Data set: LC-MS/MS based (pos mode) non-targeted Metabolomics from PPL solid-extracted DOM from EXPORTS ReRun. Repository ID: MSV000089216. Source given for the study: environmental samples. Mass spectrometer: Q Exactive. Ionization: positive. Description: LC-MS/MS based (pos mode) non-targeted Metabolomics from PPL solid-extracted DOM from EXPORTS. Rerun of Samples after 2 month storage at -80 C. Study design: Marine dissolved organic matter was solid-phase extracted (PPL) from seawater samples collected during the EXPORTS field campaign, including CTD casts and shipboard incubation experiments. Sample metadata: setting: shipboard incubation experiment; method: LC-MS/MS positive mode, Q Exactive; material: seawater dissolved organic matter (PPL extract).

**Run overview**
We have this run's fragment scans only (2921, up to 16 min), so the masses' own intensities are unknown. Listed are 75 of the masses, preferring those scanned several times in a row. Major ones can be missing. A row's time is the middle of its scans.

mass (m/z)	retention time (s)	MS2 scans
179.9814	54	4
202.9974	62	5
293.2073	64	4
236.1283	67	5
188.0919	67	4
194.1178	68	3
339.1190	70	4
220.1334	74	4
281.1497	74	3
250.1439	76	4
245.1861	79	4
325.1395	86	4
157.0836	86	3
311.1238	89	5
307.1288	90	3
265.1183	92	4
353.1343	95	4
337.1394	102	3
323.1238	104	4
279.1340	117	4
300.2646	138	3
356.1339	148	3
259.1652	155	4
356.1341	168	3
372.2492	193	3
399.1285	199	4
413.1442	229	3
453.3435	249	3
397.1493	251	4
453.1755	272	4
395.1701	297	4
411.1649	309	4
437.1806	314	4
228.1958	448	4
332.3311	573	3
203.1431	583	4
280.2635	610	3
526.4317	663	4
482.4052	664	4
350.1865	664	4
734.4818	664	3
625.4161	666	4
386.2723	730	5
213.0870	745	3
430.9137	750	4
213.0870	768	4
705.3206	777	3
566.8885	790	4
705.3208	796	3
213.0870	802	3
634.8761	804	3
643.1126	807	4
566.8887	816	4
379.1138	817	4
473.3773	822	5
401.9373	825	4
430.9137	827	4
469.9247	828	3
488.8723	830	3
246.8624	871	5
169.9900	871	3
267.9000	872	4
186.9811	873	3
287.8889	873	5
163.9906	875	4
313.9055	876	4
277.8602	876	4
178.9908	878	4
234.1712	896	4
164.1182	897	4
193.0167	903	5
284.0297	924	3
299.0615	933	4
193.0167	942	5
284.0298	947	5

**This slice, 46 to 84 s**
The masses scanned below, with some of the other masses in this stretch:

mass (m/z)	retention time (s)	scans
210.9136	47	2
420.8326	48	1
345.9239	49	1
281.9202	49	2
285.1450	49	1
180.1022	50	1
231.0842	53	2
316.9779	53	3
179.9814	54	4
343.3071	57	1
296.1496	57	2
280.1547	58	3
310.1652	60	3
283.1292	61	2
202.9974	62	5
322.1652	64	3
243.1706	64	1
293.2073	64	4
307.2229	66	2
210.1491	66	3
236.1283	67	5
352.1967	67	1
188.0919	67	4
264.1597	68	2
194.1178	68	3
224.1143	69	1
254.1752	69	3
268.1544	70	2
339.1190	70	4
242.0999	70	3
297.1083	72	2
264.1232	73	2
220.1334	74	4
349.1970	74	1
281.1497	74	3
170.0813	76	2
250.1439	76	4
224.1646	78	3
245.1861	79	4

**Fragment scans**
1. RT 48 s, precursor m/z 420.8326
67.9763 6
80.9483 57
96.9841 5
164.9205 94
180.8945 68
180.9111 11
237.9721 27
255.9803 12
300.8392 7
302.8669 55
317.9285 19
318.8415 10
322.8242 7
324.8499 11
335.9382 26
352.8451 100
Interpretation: Likely inorganic or metal-containing ion.

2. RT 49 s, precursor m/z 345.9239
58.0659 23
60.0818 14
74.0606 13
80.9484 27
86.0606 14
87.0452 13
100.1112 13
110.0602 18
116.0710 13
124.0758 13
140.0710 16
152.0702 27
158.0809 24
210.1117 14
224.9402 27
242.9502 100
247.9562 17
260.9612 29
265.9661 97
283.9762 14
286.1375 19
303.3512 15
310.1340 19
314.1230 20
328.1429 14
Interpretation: Likely inorganic or metal-containing ion. This scan alone may not settle the call.

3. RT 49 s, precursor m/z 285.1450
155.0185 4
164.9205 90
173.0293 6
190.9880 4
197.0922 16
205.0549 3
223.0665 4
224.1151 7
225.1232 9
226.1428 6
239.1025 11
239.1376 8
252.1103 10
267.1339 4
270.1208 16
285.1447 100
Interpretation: Ion formula probably C13H21N2O5+.

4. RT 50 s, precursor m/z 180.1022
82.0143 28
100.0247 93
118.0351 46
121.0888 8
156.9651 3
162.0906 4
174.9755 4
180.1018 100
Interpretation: Ion formula probably C10H14NO2+. Possibly formed in the source.

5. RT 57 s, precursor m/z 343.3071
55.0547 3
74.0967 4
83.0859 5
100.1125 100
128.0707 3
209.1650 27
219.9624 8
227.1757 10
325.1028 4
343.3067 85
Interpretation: Tentatively N,N'-bis(6-aminohexyl)hexanediamide, NCCCCCCNC(=O)CCCCC(=O)NCCCCCCN or a related isomer (C18H38N4O2, [M+H]+).
Peaks:
  343.3067 precursor
  227.1757 C12H23N2O2+ (C6H16N2 lost)
  100.1125 C6H14N+
  83.0859 C6H11+
Ranked candidates for C18H38N4O2 [M+H]+:
  N,N'-bis(6-aminohexyl)hexanediamide, NCCCCCCNC(=O)CCCCC(=O)NCCCCCCN (48%)
  none of these (52%)

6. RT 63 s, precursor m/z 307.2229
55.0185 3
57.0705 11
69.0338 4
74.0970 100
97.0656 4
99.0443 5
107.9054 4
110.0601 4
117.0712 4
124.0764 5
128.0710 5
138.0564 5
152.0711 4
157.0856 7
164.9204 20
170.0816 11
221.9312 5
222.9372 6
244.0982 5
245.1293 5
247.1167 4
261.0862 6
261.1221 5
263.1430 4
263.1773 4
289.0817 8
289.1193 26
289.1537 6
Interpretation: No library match. No confident formula. By mass alone: 99.0443 C5H7O2+, 74.0970 C4H12N+.

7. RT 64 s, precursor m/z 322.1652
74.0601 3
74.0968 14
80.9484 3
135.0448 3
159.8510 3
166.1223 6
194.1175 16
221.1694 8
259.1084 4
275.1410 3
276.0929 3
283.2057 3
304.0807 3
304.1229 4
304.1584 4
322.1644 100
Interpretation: Ion formula probably C17H24NO5+. This scan alone may not settle the call.
Peaks:
  322.1644 precursor
  194.1175 C11H16NO2+ (C6H8O3 lost)
  166.1223 C10H16NO+ (C7H8O4 lost)
  135.0448 C8H7O2+ (C9H17NO3 lost)
  74.0968 C4H12N+
  74.0601 C3H8NO+

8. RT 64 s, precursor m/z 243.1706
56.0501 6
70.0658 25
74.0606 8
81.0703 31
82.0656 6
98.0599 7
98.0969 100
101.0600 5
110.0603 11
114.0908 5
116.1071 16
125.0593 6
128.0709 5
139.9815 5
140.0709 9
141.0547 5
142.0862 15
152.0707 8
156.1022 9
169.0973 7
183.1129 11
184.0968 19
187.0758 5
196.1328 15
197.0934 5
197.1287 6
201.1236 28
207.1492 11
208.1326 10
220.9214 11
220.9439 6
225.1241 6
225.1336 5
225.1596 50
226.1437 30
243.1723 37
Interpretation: Ion formula probably C12H23N2O3+. This scan alone may not settle the call.
Peaks:
  243.1723 precursor
  226.1437 C12H20NO3+ (NH3 lost)
  225.1596 C12H21N2O2+ (H2O lost)
  207.1492 C12H19N2O+ (2 H2O lost)
  201.1236 C9H17N2O3+ (C3H6 lost)
  197.1287 C10H17N2O2+ (C2H6O lost)
  196.1328 C11H18NO2+ (CH5NO lost)
  184.0968 C9H14NO3+ (C3H9N lost)
  183.1129 C9H15N2O2+ (C3H8O lost)
  169.0973 C8H13N2O2+ (C4H10O lost)
  156.1022 C8H14NO2+ (C4H9NO lost)
  142.0862 C7H12NO2+ (C5H11NO lost)
  141.0547 C7H9O3+ (C5H14N2 lost)
  140.0709 C7H10NO2+ (C5H13NO lost)
  128.0709 C6H10NO2+ (C6H13NO lost)
  125.0593 C7H9O2+ (C5H14N2O lost)
  116.1071 C6H14NO+ (C6H9NO2 lost)
  114.0908 C6H12NO+ (C6H11NO2 lost)
  110.0603 C6H8NO+ (C6H15NO2 lost)
  101.0600 C5H9O2+ (C7H14N2O lost)
  98.0969 C6H12N+ (C6H11NO3 lost)
  98.0599 C5H8NO+ (C7H15NO2 lost)
  82.0656 C5H8N+ (C7H15NO3 lost)
  81.0703 C6H9+ (C6H14N2O3 lost)
  74.0606 C3H8NO+ (C9H15NO2 lost)
  70.0658 C4H8N+ (C8H15NO3 lost)
  56.0501 C3H6N+ (C9H17NO3 lost)

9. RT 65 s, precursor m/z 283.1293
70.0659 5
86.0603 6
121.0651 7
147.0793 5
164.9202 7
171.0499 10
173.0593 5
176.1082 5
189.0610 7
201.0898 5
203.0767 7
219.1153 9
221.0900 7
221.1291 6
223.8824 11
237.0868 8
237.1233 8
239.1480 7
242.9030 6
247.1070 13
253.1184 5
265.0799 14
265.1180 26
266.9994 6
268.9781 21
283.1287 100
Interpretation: Ion formula probably C13H19N2O5+. This scan alone may not settle the call.

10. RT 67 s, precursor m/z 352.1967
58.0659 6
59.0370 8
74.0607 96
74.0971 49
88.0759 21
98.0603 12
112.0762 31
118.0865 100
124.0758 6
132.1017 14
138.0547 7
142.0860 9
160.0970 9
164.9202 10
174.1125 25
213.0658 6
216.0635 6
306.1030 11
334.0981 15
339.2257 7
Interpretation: Ion C15H30NO8+, likely [M+H]+ of C15H29NO8; structure open. This scan alone may not settle the call.
Peaks:
  174.1125 C8H16NO3+ (C7H14O5 lost)
  160.0970 C7H14NO3+ (C8H16O5 lost)
  142.0860 C7H12NO2+
  138.0547 C7H8NO2+
  132.1017 C6H14NO2+
  124.0758 C7H10NO+
  118.0865 C5H12NO2+
  112.0762 C6H10NO+
  98.0603 C5H8NO+
  88.0759 C4H10NO+
  74.0971 C4H12N+
  74.0607 C3H8NO+
  58.0659 C3H8N+

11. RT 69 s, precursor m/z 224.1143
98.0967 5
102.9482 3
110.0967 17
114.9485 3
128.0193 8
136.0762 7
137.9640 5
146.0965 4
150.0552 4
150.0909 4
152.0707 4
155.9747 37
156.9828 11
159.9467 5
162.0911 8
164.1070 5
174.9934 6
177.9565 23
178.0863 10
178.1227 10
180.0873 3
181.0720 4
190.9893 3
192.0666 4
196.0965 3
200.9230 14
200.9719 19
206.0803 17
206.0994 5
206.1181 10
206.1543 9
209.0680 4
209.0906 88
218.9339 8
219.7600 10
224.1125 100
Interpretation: Ion formula probably C9H14N5O2+. This scan alone may not settle the call.

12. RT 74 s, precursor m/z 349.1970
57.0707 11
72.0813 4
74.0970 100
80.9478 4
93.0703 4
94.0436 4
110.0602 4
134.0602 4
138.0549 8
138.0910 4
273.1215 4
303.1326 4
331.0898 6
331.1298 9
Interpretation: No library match. Tentative formulas, best first: C15H29N2O7+, score 0.52. Assuming C15H29N2O7+: assigned ions: 138.0910 C8H12NO+, 138.0549 C7H8NO2+, 134.0602 C8H8NO+, 110.0602 C6H8NO+, 93.0703 C7H9+, 74.0970 C4H12N+, 72.0813 C4H10N+, 57.0707 C4H9+.

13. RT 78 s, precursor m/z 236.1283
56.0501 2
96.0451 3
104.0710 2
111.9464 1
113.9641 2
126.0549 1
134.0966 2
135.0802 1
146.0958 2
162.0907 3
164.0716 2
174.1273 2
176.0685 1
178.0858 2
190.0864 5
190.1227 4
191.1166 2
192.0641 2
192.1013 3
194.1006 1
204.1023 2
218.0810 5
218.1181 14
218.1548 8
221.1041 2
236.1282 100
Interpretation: Composition C13H18NO3+; not identified further.
Peaks:
  236.1282 precursor
  218.1181 C13H16NO2+ (H2O lost)
  204.1023 C12H14NO2+ (CH4O lost)
  190.1227 C12H16NO+ (CH2O2 lost)
  190.0864 C11H12NO2+ (C2H6O lost)
  178.0858 C10H12NO2+ (C3H6O lost)
  174.1273 C12H16N+ (CH2O3 lost)
  164.0716 C9H10NO2+ (C4H8O lost)
  135.0802 C9H11O+ (C4H7NO2 lost)
  134.0966 C9H12N+ (C4H6O3 lost)
  126.0549 C6H8NO2+ (C7H10O lost)
  104.0710 C4H10NO2+ (C9H8O lost)
  96.0451 C5H6NO+ (C8H12O2 lost)
  56.0501 C3H6N+ (C10H12O3 lost)

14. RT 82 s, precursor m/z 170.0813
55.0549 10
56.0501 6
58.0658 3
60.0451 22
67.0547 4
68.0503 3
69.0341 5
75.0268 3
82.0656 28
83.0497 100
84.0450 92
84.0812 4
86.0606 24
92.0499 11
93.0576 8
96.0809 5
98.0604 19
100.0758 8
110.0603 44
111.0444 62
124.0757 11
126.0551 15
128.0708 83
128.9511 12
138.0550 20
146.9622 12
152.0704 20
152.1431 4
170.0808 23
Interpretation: Composition C8H12NO3+; not identified further.
Peaks:
  170.0808 precursor
  152.0704 C8H10NO2+ (H2O lost)
  138.0550 C7H8NO2+ (CH4O lost)
  128.0708 C6H10NO2+ (C2H2O lost)
  126.0551 C6H8NO2+ (C2H4O lost)
  124.0757 C7H10NO+ (CH2O2 lost)
  111.0444 C6H7O2+ (C2H5NO lost)
  110.0603 C6H8NO+ (C2H4O2 lost)
  100.0758 C5H10NO+ (C3H2O2 lost)
  98.0604 C5H8NO+ (C3H4O2 lost)
  96.0809 C6H10N+ (C2H2O3 lost)
  92.0499 C6H6N+ (C2H6O3 lost)
  86.0606 C4H8NO+ (C4H4O2 lost)
  84.0812 C5H10N+ (C3H2O3 lost)
  84.0450 C4H6NO+ (C4H6O2 lost)
  83.0497 C5H7O+ (C3H5NO2 lost)
  82.0656 C5H8N+ (C3H4O3 lost)
  69.0341 C4H5O+ (C4H7NO2 lost)
  67.0547 C5H7+ (C3H5NO3 lost)
  60.0451 C2H6NO+ (C6H6O2 lost)
  56.0501 C3H6N+ (C5H6O3 lost)
  55.0549 C4H7+ (C4H5NO3 lost)

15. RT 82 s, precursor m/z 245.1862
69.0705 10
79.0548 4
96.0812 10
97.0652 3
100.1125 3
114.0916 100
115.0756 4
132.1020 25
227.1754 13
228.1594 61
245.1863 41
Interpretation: [M+H]+ of C12H24N2O3; best candidate, uncertain: N-(6-aminohexanoyl)-6-aminohexanoic acid, NCCCCCC(=O)NCCCCCC(=O)O. Likely class: Fatty Acyls.
Peaks:
  245.1863 precursor
  228.1594 C12H22NO3+ (NH3 lost)
  227.1754 C12H23N2O2+ (H2O lost)
  132.1020 C6H14NO2+ (C6H11NO lost)
  115.0756 C6H11O2+ (C6H14N2O lost)
  114.0916 C6H12NO+ (C6H13NO2 lost)
  96.0812 C6H10N+ (C6H15NO3 lost)
  79.0548 C6H7+
  69.0705 C5H9+ (C7H16N2O3 lost)
Ranked candidates for C12H24N2O3 [M+H]+:
  N-(6-aminohexanoyl)-6-aminohexanoic acid, NCCCCCC(=O)NCCCCCC(=O)O (59%)
  none of these (41%)

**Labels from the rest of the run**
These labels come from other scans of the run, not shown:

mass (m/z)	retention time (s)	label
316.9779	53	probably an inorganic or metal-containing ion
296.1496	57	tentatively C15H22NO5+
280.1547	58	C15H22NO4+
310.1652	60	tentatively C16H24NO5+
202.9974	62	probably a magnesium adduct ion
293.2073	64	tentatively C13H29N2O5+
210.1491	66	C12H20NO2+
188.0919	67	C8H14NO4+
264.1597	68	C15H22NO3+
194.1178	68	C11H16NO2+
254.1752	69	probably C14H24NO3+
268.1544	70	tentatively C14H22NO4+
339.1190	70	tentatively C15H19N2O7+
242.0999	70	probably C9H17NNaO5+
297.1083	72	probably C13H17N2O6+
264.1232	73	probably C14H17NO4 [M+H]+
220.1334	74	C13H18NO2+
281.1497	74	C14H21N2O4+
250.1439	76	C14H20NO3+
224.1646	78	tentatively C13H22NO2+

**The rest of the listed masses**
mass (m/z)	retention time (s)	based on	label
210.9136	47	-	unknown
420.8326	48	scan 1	probably an inorganic or metal-containing ion
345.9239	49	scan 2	probably an inorganic or metal-containing ion
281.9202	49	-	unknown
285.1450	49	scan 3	tentatively C13H21N2O5+
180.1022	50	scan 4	tentatively C10H14NO2+
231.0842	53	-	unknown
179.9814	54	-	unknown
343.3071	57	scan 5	tentatively N,N'-bis(6-aminohexyl)hexanediamide or an isomer, C18H38N4O2 [M+H]+, usually a lab contaminant
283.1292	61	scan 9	tentatively C13H19N2O5+
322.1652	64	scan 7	tentatively C17H24NO5+
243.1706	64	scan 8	tentatively C12H23N2O3+
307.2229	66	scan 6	unknown
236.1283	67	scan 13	C13H18NO3+
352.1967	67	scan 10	probably C15H29NO8 [M+H]+
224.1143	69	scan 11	tentatively C9H14N5O2+
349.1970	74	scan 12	unknown
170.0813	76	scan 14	C8H12NO3+
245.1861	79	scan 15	tentatively N-(6-aminohexanoyl)-6-aminohexanoic acid, C12H24N2O3 [M+H]+, usually a lab contaminant